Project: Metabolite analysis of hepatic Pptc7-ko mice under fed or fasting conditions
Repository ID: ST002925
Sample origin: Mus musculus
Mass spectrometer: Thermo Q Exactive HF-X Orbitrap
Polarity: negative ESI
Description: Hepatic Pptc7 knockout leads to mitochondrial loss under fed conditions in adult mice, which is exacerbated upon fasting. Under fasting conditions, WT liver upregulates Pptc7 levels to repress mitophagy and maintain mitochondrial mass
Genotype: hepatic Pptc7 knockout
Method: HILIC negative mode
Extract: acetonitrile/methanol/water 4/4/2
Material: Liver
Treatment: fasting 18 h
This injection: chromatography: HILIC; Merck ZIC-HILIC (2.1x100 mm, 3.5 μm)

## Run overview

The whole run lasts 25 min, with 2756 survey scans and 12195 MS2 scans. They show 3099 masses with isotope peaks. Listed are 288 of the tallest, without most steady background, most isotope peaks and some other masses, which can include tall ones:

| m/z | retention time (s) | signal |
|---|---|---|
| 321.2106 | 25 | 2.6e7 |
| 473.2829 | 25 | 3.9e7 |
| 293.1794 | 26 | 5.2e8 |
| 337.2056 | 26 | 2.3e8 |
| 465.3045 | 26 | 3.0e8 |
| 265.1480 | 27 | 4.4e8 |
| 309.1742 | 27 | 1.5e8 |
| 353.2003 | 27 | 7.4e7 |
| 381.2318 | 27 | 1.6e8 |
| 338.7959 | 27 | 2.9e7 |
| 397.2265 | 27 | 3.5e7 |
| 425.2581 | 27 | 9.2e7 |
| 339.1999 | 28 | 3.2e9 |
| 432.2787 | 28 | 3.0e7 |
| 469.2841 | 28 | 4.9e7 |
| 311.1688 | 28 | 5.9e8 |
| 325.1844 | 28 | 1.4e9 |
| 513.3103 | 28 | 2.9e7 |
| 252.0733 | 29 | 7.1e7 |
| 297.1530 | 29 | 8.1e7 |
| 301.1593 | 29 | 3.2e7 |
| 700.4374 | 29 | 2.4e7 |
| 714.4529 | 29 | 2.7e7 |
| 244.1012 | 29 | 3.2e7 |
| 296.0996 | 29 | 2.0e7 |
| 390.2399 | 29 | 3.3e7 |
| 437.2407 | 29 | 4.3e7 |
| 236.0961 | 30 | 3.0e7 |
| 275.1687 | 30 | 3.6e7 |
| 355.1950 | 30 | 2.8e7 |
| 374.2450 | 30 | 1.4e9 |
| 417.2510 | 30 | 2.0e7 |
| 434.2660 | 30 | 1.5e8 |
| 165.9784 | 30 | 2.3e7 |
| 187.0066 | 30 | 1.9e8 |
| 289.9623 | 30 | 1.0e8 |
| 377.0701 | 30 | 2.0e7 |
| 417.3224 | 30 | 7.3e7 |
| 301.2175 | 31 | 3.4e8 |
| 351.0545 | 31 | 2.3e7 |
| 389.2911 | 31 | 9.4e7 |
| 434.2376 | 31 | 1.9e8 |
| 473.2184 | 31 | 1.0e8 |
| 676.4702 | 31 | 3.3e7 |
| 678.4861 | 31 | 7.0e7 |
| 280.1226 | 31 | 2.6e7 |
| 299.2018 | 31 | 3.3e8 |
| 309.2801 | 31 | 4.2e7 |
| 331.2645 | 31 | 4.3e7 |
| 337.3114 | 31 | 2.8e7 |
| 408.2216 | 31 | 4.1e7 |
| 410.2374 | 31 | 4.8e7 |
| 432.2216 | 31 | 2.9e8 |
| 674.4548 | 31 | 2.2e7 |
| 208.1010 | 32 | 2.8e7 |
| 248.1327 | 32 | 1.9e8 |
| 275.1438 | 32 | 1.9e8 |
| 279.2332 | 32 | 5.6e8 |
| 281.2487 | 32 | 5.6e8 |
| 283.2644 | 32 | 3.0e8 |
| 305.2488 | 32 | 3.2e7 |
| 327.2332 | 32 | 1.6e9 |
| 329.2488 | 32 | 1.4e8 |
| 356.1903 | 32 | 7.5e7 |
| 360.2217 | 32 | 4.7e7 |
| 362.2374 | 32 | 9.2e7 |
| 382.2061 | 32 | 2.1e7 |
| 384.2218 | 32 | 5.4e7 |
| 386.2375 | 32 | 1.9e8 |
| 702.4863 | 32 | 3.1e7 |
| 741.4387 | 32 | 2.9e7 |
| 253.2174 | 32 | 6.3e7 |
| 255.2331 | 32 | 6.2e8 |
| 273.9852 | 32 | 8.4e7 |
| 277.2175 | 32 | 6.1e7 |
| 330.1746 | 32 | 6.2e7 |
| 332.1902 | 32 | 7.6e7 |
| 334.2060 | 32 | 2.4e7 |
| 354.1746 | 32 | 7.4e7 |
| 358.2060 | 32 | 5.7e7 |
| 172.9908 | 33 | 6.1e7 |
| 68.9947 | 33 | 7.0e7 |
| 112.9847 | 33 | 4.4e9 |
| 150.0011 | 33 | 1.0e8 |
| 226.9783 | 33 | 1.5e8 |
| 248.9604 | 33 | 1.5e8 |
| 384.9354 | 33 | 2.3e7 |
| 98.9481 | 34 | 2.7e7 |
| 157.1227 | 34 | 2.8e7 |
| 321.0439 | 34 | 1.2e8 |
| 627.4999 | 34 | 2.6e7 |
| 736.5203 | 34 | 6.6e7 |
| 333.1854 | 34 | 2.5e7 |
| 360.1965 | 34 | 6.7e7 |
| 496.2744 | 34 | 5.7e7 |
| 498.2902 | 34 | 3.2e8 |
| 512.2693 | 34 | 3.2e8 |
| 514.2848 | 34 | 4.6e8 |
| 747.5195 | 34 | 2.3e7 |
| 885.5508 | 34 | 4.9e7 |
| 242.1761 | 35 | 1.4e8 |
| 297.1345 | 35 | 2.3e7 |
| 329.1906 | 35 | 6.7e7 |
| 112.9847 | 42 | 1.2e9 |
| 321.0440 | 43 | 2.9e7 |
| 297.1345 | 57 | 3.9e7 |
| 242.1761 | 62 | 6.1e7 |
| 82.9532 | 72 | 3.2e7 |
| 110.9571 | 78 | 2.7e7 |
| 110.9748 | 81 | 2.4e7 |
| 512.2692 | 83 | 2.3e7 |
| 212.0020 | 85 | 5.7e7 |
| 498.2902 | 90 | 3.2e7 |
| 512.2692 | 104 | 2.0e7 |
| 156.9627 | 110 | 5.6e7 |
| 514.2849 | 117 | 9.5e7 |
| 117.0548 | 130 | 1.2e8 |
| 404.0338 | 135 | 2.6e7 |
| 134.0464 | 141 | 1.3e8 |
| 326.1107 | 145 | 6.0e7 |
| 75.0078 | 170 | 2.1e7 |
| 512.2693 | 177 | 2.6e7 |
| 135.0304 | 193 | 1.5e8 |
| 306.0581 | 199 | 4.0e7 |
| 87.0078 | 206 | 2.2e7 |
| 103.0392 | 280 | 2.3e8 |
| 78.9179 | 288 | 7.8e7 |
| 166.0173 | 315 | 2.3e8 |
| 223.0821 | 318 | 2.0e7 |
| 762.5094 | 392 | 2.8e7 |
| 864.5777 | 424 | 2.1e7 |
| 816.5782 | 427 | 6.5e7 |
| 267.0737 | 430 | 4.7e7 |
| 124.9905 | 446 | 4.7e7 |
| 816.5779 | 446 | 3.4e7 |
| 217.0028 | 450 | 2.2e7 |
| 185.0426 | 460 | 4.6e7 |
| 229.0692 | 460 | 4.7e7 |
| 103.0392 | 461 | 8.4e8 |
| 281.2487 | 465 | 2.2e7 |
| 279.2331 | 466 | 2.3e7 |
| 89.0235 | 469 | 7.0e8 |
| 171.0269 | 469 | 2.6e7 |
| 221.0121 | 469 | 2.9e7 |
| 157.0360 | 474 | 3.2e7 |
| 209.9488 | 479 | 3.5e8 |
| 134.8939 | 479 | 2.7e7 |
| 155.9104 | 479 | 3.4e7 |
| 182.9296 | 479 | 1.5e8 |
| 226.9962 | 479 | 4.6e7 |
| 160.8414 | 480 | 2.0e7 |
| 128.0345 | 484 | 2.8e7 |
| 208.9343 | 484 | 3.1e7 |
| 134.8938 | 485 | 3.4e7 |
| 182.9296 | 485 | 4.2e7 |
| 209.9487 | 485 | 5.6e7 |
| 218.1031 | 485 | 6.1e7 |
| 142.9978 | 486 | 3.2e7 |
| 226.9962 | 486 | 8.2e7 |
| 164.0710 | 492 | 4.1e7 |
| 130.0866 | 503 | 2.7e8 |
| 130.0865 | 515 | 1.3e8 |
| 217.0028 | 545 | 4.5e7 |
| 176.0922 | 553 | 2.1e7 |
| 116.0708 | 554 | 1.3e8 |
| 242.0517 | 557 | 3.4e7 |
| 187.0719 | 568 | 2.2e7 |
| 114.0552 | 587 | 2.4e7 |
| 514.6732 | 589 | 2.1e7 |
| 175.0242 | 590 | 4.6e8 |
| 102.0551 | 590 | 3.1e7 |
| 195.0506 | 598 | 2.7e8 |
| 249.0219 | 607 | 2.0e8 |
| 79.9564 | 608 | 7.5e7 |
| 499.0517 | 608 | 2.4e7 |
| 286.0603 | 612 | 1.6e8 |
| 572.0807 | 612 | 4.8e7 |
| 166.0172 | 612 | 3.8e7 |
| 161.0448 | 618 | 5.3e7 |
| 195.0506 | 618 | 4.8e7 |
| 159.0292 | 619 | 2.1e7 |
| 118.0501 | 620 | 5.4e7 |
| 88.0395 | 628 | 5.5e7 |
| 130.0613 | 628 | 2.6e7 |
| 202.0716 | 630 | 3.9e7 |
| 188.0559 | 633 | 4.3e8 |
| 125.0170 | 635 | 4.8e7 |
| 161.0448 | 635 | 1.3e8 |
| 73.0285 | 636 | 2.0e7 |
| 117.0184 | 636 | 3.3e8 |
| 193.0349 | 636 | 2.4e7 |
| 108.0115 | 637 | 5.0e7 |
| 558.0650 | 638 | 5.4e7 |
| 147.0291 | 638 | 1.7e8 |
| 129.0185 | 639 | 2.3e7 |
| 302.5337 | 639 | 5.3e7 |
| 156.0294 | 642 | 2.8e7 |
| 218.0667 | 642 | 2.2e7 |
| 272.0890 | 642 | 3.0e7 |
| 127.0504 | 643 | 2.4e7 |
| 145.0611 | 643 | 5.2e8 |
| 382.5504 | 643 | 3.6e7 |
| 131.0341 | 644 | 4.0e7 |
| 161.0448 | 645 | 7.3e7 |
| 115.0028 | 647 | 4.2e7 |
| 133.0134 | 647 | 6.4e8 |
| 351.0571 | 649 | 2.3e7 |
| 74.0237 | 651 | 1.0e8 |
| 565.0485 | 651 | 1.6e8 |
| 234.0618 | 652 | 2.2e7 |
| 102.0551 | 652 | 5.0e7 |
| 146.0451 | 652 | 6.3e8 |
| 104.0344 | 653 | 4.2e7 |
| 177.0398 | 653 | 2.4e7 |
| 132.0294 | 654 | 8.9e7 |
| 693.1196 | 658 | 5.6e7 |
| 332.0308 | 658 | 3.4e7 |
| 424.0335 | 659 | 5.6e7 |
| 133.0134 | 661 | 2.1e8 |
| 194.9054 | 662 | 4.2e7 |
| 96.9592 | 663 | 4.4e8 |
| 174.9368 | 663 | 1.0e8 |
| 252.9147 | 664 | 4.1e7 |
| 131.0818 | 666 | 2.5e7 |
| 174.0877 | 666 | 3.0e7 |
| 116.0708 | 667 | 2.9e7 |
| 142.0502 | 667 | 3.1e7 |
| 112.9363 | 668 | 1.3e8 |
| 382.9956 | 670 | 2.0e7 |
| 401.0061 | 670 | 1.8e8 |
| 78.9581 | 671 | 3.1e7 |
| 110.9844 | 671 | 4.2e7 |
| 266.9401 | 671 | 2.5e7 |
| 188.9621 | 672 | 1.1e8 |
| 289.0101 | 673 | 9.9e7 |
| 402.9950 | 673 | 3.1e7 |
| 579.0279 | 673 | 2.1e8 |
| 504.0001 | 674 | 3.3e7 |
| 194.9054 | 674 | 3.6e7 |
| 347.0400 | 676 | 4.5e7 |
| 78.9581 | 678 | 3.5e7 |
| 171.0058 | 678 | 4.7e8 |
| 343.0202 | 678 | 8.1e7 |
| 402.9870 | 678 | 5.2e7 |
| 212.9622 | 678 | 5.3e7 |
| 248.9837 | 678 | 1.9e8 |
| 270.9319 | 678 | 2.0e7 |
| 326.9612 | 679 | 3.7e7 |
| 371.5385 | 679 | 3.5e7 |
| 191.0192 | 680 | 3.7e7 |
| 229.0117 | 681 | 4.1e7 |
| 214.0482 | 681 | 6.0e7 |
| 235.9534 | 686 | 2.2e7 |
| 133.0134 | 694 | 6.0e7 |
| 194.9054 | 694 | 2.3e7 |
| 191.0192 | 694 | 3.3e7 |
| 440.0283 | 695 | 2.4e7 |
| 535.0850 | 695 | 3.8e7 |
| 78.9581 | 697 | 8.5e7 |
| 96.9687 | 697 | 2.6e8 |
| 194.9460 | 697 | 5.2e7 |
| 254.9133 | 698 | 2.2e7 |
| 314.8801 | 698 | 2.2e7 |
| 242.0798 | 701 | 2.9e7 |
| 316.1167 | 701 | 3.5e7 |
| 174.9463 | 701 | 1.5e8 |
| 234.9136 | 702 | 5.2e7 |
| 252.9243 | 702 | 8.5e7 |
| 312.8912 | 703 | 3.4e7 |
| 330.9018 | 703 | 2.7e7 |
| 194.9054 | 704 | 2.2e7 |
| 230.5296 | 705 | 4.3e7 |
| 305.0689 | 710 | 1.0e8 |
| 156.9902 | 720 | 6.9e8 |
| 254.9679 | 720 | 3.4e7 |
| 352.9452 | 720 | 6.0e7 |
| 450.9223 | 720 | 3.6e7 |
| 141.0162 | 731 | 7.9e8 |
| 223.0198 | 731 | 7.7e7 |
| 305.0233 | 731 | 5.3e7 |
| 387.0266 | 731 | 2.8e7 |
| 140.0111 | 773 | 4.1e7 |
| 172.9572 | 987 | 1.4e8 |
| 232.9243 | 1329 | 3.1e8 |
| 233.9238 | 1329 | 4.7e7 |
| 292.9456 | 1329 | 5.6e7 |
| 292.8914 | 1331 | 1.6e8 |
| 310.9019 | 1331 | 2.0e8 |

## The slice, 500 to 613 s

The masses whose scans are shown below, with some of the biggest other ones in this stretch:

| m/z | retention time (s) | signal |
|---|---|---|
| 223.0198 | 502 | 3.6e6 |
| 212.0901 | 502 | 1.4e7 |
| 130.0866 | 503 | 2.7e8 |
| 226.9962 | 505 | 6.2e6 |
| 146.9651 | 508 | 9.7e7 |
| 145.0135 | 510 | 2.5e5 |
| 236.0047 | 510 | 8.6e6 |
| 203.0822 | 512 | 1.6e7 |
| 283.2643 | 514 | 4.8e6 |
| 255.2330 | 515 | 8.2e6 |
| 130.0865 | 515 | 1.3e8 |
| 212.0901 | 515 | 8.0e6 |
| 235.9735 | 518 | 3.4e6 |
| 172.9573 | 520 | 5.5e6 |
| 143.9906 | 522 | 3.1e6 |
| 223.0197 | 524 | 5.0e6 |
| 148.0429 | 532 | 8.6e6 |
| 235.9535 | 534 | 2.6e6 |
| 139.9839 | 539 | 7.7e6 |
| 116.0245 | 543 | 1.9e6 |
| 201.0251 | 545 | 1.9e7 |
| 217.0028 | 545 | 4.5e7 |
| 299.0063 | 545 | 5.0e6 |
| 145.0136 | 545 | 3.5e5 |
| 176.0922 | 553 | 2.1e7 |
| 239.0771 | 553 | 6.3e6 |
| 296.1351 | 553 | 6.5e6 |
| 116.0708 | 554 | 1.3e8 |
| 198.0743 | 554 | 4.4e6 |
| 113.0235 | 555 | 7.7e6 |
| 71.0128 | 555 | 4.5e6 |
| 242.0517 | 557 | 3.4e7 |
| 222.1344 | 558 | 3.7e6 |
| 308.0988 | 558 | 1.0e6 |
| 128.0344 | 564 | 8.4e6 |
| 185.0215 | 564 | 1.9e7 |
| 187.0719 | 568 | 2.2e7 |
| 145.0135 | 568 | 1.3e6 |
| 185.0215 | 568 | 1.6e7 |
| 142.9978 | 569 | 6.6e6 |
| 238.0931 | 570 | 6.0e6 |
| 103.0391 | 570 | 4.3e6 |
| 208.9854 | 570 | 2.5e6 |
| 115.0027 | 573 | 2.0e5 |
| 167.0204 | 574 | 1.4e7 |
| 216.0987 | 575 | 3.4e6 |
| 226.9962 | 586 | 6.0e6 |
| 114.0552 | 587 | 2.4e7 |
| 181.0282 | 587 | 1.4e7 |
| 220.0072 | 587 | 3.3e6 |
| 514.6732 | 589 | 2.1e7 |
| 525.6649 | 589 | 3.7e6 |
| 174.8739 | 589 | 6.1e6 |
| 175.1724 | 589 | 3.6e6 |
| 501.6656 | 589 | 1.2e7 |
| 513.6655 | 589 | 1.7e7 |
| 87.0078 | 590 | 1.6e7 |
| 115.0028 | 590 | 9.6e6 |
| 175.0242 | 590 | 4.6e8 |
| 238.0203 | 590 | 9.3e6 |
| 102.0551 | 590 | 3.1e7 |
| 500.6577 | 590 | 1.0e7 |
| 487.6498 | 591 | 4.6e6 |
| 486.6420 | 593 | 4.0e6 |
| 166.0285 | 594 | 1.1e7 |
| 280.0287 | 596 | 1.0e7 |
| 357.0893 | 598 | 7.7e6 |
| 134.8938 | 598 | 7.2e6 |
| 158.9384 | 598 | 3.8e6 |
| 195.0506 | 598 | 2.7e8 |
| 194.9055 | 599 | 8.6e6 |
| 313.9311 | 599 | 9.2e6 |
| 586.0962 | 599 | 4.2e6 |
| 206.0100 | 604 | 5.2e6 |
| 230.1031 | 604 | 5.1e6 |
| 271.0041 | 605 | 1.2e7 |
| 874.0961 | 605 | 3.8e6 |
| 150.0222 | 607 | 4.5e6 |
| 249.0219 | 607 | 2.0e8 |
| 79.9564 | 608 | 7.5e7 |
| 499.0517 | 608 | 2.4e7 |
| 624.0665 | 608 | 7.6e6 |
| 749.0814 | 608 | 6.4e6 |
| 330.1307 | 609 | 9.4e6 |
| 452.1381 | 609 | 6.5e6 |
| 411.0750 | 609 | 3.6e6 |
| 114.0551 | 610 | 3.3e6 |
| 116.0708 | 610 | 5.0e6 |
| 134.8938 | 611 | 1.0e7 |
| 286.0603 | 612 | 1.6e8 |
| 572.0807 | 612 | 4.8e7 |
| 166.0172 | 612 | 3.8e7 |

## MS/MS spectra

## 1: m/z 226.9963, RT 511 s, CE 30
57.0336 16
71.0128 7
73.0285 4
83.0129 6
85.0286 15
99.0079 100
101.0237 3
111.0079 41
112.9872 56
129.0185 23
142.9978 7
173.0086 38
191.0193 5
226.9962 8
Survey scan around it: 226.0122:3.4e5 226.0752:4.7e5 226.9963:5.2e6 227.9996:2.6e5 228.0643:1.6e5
Likely formula C6H9ClO7 ([M-H]-, ion C6H8ClO7-).
Peak formulas, by exact mass: 57.0336 C3H5O-; 71.0128 C3H3O2-; 73.0285 C3H5O2-; 83.0129 C4H3O2-; 85.0286 C4H5O2-; 99.0079 C4H3O3-; 111.0079 C5H3O3-; 112.9872 C4HO4-; 129.0185 C5H5O4- loss of CH3ClO3; 142.9978 C5H3O5-; 173.0086 C6H5O6-; 191.0193 C6H7O7- loss of HCl; 226.9962 C6H8ClO7- precursor
Possible structures (probability): 8% O=C1OC(C(O)CO)C2(O)OC12O as [M+Cl]-; 7% 5-[(1S)-1,2-dihydroxyethyl]-4-hydroperoxyoxolane-2,3-dione, O=C1OC(C(O)CO)C(OO)C1=O as [M+Cl]-; 6% 5-[(1S)-1,2-dihydroxyethyl]-3,3-dihydroxyoxolane-2,4-dione, O=C1OC(C(O)CO)C(=O)C1(O)O as [M+Cl]-; 4% O=C(O)C(O)C(O)C(Cl)C(O)C(=O)O as [M-H]- (in silico); 75% other

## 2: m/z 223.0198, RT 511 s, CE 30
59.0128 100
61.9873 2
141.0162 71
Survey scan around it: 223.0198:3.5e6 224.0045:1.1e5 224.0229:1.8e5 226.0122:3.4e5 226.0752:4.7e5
Reads as salt cluster ion (C6H9O6Na2-).

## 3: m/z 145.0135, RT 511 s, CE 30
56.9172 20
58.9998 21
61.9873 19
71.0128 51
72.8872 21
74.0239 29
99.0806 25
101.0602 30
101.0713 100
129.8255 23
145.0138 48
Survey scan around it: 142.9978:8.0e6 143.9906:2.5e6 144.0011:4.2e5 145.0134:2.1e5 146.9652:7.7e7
The ion is C5H5O5-. A better scan would help confirm this. The spectrum may be mixed.

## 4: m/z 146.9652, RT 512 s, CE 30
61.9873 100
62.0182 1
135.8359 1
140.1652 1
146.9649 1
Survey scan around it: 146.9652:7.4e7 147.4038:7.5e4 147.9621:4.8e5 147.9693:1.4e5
Likely inorganic or metal-containing ion.

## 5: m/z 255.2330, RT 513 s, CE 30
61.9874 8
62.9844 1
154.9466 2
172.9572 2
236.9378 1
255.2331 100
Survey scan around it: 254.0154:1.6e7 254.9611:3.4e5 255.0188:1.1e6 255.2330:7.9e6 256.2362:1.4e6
The ion is C16H31O2-.

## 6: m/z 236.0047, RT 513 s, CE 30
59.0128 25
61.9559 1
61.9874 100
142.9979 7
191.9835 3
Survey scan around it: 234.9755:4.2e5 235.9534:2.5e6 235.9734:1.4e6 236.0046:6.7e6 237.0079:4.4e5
Candidate ion formulas, none certain: C6H6NO9-, score 0.68; C7H10NO4S2-, score 0.31. Under C6H6NO9-: assigned product ions: 142.9979 C5H3O5-, 59.0128 C2H3O2-.

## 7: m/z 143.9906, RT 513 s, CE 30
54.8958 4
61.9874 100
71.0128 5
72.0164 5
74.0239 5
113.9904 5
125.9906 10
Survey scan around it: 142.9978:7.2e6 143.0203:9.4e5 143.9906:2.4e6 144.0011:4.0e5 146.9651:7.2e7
Unknown.

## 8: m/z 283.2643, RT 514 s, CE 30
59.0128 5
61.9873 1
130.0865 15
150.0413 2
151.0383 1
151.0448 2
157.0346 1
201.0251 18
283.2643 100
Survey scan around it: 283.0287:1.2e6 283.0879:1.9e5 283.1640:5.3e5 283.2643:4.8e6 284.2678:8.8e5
Best ion formula, uncertain: C18H35O2-.

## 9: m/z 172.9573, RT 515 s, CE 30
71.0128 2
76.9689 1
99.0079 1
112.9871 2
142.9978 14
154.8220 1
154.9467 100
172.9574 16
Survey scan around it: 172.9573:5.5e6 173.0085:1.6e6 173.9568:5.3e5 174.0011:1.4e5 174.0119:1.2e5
Likely inorganic or metal-containing ion.

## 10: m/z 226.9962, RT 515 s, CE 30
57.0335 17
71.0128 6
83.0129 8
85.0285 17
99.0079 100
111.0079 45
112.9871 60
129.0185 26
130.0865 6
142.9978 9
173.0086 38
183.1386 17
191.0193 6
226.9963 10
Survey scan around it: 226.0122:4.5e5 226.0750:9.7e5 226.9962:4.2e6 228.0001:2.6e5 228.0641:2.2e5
Likely formula C6H9ClO7 ([M-H]-, ion C6H8ClO7-).
Peak formulas, by exact mass: 57.0335 C3H5O-; 71.0128 C3H3O2-; 83.0129 C4H3O2-; 85.0285 C4H5O2-; 99.0079 C4H3O3-; 111.0079 C5H3O3-; 112.9871 C4HO4-; 129.0185 C5H5O4- loss of CH3ClO3; 142.9978 C5H3O5-; 173.0086 C6H5O6-; 191.0193 C6H7O7- loss of HCl; 226.9963 C6H8ClO7- precursor
Possible structures (probability): 8% O=C1OC(C(O)CO)C2(O)OC12O as [M+Cl]-; 7% 5-[(1S)-1,2-dihydroxyethyl]-4-hydroperoxyoxolane-2,3-dione, O=C1OC(C(O)CO)C(OO)C1=O as [M+Cl]-; 6% 5-[(1S)-1,2-dihydroxyethyl]-3,3-dihydroxyoxolane-2,4-dione, O=C1OC(C(O)CO)C(=O)C1(O)O as [M+Cl]-; 4% O=C(O)C(O)C(O)C(Cl)C(O)C(=O)O as [M-H]- (in silico); 75% other

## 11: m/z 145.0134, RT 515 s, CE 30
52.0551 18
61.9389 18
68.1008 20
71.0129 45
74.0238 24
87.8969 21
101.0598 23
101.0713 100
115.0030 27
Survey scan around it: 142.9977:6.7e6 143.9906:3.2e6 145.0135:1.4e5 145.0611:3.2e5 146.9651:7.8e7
Best ion formula, uncertain: C5H5O5-. A better scan would help confirm this. The spectrum may be mixed.

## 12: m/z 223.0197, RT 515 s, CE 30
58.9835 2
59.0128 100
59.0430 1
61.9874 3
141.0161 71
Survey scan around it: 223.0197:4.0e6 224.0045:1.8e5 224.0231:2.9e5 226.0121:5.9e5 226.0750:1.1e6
Reads as salt cluster ion (C6H9O6Na2-).

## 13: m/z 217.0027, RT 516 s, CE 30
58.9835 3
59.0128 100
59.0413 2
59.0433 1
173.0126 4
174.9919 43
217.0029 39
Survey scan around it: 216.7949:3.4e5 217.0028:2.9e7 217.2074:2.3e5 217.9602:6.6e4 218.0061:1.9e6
Candidate ion formulas, none certain: C4H11O6P2-, score 0.49; C5H5N4O4S-, score 0.12. Precursor loses C2H2O to 174.9919.

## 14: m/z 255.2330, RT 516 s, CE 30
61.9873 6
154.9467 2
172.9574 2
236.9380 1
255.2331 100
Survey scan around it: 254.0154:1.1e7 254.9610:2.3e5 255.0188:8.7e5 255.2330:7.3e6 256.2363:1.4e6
Best ion formula, uncertain: C16H31O2-.

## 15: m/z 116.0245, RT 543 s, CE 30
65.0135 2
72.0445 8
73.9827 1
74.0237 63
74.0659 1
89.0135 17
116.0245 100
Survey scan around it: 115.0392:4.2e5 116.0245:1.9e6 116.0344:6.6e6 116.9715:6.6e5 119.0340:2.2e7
No annotation. The spectrum may be mixed.

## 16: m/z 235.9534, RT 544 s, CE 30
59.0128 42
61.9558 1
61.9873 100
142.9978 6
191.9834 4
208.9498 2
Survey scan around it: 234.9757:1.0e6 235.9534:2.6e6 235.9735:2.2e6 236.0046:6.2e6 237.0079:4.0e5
Likely inorganic or metal-containing ion. A better scan would help confirm this. The spectrum may be mixed.

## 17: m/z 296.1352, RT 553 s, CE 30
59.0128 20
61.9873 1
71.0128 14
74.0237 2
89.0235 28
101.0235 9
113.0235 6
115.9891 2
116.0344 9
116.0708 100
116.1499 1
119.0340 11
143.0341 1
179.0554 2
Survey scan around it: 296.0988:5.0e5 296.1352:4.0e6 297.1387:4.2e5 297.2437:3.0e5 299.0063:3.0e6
Best ion formula, uncertain: C11H22NO8-.
Peak formulas, by exact mass: 59.0128 C2H3O2-; 71.0128 C3H3O2-; 89.0235 C3H5O3-; 101.0235 C4H5O3-; 113.0235 C5H5O3-; 116.0344 C4H6NO3-; 116.0708 C5H10NO2-; 119.0340 C4H7O4-

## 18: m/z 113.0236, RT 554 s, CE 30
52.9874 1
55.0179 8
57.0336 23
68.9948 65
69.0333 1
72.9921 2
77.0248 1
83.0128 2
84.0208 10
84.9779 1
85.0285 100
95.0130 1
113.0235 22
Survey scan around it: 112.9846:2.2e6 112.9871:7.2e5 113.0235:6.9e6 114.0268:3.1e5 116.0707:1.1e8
Likely formula C5H6O3 ([M-H]-, ion C5H5O3-).
Peak formulas, by exact mass: 55.0179 C3H3O- loss of C2H2O2; 57.0336 C3H5O- loss of C2O2; 85.0285 C4H5O2- loss of CO; 113.0235 C5H5O3- precursor
Possible structures for C5H6O3 [M-H]- (probability): 39% CC1=C(O)C(=O)CO1; 6% 2-methyloxolane-3,4-dione, CC1OCC(=O)C1=O; 4% 3-hydroxy-2H-pyran-5-one, O=C1C=C(O)COC1; 51% other

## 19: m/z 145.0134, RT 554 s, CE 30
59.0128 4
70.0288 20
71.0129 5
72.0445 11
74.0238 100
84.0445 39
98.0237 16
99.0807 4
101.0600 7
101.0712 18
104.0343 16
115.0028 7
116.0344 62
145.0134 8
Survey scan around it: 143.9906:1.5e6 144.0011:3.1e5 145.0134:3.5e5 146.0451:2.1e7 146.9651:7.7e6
Best ion formula, uncertain: C5H5O5-. Some main peaks are unassigned, so the spectrum may be mixed. The spectrum may be mixed.

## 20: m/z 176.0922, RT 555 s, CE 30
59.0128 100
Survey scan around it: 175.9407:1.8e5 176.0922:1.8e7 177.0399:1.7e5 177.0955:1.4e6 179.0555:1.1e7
Best ion formula, uncertain: C7H14NO4-. This ion alone may not settle the call.
Peak formulas, by exact mass: 59.0128 C2H3O2-

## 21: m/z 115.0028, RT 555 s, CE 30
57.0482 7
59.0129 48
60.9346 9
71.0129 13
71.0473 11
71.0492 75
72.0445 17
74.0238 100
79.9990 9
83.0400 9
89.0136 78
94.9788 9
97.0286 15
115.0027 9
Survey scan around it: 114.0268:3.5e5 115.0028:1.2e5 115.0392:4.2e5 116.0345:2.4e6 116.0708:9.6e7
No annotation. The spectrum may be mixed.

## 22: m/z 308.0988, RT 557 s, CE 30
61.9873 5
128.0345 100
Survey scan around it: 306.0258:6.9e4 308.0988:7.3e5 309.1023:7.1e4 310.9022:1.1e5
Likely formula C11H19NO9 ([M-H]-, ion C11H18NO9-).
Peak formulas, by exact mass: 128.0345 C5H6NO3-

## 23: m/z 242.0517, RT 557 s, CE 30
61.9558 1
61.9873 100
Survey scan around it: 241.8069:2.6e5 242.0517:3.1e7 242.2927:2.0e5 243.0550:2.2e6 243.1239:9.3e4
Best ion formula, uncertain: C6H12NO9-.

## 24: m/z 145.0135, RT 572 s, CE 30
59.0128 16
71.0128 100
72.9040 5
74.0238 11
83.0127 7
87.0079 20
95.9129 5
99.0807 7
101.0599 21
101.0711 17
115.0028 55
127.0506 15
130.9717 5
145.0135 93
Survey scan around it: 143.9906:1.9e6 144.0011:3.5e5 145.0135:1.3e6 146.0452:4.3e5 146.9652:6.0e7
The ion is C5H5O5-.
Peak formulas, by exact mass: 59.0128 C2H3O2- loss of C3H2O3; 71.0128 C3H3O2- loss of C2H2O3; 83.0127 C4H3O2- loss of CH2O3; 87.0079 C3H3O3- loss of C2H2O2; 115.0028 C4H3O4- loss of CH2O; 145.0135 C5H5O5- precursor

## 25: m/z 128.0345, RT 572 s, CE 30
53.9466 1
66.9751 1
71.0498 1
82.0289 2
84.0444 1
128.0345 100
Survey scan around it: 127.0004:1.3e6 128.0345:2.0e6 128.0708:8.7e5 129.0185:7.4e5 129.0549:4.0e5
The ion is C5H6NO3-.
Peak formulas, by exact mass: 82.0289 C4H4NO- loss of CH2O2; 84.0444 C4H6NO- loss of CO2; 128.0345 C5H6NO3- precursor

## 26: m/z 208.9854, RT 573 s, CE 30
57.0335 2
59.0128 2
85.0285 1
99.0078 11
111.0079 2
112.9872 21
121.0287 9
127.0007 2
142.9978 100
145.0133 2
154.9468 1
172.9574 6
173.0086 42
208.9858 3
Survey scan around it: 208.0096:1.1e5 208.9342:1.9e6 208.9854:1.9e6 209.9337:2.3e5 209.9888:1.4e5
The ion is C6H6ClO6-.
Peak formulas, by exact mass: 99.0078 C4H3O3-; 112.9872 C4HO4- loss of C2H5ClO2; 142.9978 C5H3O5- loss of CH3ClO; 173.0086 C6H5O6- loss of HCl; 208.9858 C6H6ClO6- precursor

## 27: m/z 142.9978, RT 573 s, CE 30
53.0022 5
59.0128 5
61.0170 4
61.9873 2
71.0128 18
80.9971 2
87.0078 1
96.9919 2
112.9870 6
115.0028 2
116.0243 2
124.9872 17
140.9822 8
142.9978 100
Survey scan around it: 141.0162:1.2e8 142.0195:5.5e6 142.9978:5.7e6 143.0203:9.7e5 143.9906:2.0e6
The ion is C5H3O5-.
Peak formulas, by exact mass: 53.0022 C3HO- loss of C2H2O4; 59.0128 C2H3O2- loss of C3O3; 71.0128 C3H3O2- loss of C2O3; 80.9971 C4HO2- loss of CH2O3; 87.0078 C3H3O3- loss of C2O2; 96.9919 C4HO3- loss of CH2O2; 112.9870 C4HO4- loss of CH2O; 115.0028 C4H3O4- loss of CO; 142.9978 C5H3O5- precursor

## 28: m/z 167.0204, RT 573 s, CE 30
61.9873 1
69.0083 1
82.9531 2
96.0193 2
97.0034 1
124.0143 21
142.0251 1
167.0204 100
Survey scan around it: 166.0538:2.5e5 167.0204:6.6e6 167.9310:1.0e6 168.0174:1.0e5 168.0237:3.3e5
[M-H]-, C5H4N4O3, O=c1[nH]c(=O)c2[nH]c(=O)[nH]c2[nH]1, Uric acid [level 2]. (Imidazopyrimidines).
Peak formulas, by exact mass: 69.0083 C2HN2O- loss of C3H2N2O2; 96.0193 C3H2N3O- loss of C2HNO2; 97.0034 C3HN2O2- loss of C2H2N2O; 124.0143 C4H2N3O2- loss of HNCO; 167.0204 C5H3N4O3- precursor

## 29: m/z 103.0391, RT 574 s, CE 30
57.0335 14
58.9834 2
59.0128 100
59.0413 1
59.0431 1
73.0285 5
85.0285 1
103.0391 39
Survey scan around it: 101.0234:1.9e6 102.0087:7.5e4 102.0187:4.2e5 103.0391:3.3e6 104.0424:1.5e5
The ion is C4H7O3-.
Peak formulas, by exact mass: 57.0335 C3H5O- loss of CH2O2; 59.0128 C2H3O2- loss of C2H4O; 73.0285 C3H5O2- loss of CH2O; 103.0391 C4H7O3- precursor

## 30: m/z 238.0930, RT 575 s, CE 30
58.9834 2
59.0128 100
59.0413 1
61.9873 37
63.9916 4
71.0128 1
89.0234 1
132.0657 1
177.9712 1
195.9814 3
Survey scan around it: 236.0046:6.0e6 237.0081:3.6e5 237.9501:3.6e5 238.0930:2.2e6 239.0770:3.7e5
The ion is C8H16NO7-.
Peak formulas, by exact mass: 59.0128 C2H3O2-

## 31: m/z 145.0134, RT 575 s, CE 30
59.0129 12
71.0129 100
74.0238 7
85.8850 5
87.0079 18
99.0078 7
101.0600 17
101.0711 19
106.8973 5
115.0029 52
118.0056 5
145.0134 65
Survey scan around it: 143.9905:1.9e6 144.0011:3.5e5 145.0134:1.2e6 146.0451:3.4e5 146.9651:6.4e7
The ion is C5H5O5-.
Peak formulas, by exact mass: 59.0129 C2H3O2- loss of C3H2O3; 71.0129 C3H3O2- loss of C2H2O3; 87.0079 C3H3O3- loss of C2H2O2; 99.0078 C4H3O3- loss of CH2O2; 115.0029 C4H3O4- loss of CH2O; 145.0134 C5H5O5- precursor

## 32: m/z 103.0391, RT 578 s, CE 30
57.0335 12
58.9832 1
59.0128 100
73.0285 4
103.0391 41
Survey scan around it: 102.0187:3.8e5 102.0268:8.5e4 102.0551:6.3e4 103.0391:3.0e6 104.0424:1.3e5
The ion is C4H7O3-.
Peak formulas, by exact mass: 57.0335 C3H5O- loss of CH2O2; 59.0128 C2H3O2- loss of C2H4O; 73.0285 C3H5O2- loss of CH2O; 103.0391 C4H7O3- precursor

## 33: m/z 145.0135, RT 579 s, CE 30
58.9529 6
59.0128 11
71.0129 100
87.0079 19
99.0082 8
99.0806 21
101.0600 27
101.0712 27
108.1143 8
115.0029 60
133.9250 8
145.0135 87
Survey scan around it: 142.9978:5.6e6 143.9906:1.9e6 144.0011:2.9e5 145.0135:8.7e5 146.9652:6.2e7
The ion is C5H5O5-.
Peak formulas, by exact mass: 59.0128 C2H3O2- loss of C3H2O3; 71.0129 C3H3O2- loss of C2H2O3; 87.0079 C3H3O3- loss of C2H2O2; 99.0082 C4H3O3- loss of CH2O2; 115.0029 C4H3O4- loss of CH2O; 145.0135 C5H5O5- precursor

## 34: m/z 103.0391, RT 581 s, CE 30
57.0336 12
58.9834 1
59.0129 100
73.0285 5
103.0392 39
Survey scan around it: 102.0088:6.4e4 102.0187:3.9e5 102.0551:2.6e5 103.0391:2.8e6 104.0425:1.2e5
The ion is C4H7O3-.
Peak formulas, by exact mass: 57.0336 C3H5O- loss of CH2O2; 59.0129 C2H3O2- loss of C2H4O; 73.0285 C3H5O2- loss of CH2O; 103.0392 C4H7O3- precursor

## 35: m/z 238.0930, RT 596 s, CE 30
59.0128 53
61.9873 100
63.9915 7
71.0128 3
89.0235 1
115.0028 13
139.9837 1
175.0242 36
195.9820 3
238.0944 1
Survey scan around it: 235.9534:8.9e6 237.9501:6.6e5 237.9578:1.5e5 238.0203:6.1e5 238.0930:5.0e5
Best ion formula, uncertain: C8H16NO7-. A better scan would help confirm this. The spectrum may be mixed.
Peak formulas, by exact mass: 59.0128 C2H3O2-; 115.0028 C4H3O4-; 175.0242 C6H7O6-; 238.0944 C8H16NO7- precursor

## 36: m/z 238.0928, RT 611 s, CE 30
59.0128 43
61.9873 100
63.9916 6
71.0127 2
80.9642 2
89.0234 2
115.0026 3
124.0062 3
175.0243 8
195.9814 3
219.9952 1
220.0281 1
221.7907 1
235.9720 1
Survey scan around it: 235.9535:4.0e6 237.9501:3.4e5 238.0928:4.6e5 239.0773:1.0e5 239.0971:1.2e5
No annotation.

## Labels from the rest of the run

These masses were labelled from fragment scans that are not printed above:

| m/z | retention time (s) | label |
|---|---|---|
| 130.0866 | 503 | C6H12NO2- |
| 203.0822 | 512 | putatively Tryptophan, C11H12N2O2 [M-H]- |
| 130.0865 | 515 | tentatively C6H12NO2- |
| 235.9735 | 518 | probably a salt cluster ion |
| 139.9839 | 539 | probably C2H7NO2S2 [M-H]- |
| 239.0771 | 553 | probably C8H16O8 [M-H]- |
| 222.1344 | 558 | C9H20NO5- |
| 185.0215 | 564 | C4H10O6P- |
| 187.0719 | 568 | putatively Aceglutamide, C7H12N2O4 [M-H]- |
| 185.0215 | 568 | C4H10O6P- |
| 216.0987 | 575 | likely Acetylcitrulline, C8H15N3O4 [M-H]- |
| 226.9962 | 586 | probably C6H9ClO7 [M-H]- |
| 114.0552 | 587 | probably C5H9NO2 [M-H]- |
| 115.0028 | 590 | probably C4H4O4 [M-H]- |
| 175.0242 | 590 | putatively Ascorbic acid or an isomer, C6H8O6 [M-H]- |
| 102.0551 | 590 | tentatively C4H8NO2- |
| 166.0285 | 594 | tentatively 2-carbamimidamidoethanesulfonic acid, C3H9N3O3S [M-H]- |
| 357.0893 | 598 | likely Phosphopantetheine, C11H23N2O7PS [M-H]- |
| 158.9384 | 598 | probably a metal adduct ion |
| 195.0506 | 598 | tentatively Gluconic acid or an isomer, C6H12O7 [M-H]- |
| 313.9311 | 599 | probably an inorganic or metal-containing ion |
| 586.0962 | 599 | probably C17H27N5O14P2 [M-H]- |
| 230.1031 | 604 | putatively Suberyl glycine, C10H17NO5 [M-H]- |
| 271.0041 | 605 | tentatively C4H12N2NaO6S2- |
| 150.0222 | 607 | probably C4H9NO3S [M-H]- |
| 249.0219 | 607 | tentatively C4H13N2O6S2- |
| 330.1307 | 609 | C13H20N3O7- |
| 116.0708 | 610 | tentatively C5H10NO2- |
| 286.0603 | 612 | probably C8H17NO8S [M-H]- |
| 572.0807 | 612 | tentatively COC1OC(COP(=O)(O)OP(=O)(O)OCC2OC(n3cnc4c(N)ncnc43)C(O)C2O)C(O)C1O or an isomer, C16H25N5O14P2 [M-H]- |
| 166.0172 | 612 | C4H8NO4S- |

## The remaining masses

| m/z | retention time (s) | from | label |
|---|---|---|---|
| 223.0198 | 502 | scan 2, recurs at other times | probably a salt cluster ion (perhaps background, or a peak's tail) |
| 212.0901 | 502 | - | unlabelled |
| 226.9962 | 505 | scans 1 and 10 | probably C6H9ClO7 [M-H]- |
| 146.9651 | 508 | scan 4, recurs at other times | probably an inorganic or metal-containing ion (perhaps background, or a peak's tail) |
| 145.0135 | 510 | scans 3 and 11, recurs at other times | probably C5H5O5- (the spectrum may be mixed) (perhaps background, or a peak's tail) |
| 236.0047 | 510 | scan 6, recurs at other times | unlabelled (perhaps background, or a peak's tail) |
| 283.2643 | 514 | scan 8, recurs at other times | tentatively C18H35O2- (perhaps background, or a peak's tail) |
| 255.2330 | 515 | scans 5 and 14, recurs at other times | probably C16H31O2- (perhaps background, or a peak's tail) |
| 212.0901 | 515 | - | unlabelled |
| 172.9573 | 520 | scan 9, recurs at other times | probably an inorganic or metal-containing ion (perhaps background, or a peak's tail) |
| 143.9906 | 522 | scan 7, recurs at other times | unlabelled (perhaps background, or a peak's tail) |
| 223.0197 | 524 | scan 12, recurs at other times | probably a salt cluster ion (perhaps background, or a peak's tail) |
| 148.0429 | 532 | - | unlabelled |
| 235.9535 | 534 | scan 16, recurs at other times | probably an inorganic or metal-containing ion (perhaps background, or a peak's tail) |
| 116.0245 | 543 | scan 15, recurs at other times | unlabelled (perhaps background, or a peak's tail) |
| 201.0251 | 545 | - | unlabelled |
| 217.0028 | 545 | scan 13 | unlabelled |
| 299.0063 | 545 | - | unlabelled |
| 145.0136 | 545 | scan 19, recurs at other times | tentatively C5H5O5- (the spectrum may be mixed) (perhaps background, or a peak's tail) |
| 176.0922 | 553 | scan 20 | tentatively C7H14NO4-, which with 116.0708 and 198.0743 fits [M+CH3COO]- of C5H11NO2 |
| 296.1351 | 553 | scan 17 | tentatively C11H22NO8- |
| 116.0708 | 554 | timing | probably [M-H]- of the molecule that gives 176.0922 (tentatively C5H11NO2) |
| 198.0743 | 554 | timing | probably [M-H+CH3COONa]- of the molecule that gives 176.0922 (tentatively C5H11NO2) |
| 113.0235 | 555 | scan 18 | probably C5H6O3 [M-H]- |
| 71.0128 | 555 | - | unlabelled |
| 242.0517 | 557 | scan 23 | tentatively C6H12NO9- |
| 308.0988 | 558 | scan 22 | probably C11H19NO9 [M-H]- |
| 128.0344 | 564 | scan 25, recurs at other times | C5H6NO3- (perhaps background, or a peak's tail) |
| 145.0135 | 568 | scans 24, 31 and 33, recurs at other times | C5H5O5- (perhaps background, or a peak's tail) |
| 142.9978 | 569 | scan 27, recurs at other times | C5H3O5- (perhaps background, or a peak's tail) |
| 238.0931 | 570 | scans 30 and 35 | C8H16NO7- |
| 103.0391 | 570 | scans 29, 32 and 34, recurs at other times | C4H7O3- (perhaps background, or a peak's tail) |
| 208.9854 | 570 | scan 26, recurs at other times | C6H6ClO6- (perhaps background, or a peak's tail) |
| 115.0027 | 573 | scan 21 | unlabelled |
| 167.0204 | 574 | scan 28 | putatively Uric acid, C5H4N4O3 [M-H]- |
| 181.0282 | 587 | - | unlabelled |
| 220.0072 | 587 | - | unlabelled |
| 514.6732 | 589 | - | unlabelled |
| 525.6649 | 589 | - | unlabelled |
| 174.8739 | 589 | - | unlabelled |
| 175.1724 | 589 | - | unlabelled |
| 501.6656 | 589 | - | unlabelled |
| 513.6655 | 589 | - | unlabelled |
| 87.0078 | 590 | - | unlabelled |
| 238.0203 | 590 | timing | probably [M+NO3]- of the molecule that gives 175.0242 (putatively Ascorbic acid or an isomer) |
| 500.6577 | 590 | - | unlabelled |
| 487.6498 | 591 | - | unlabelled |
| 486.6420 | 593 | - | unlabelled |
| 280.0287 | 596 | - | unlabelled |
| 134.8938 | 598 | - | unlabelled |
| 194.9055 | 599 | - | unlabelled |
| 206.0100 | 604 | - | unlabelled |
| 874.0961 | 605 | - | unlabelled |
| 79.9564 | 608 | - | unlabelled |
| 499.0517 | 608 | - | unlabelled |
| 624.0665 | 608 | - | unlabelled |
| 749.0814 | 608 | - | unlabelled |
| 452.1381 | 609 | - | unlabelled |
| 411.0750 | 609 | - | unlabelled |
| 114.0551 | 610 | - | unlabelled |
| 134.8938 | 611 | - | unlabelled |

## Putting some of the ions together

- At 553 s, 3 masses probably come from one molecule, C5H11NO2: 176.0922 [M+CH3COO]-, 116.0708 [M-H]- and 198.0743 [M-H+CH3COONa]-.
- At 590 s, 2 masses probably come from one molecule, putatively Ascorbic acid or an isomer (C6H8O6): 175.0242 [M-H]- and 238.0203 [M+NO3]-.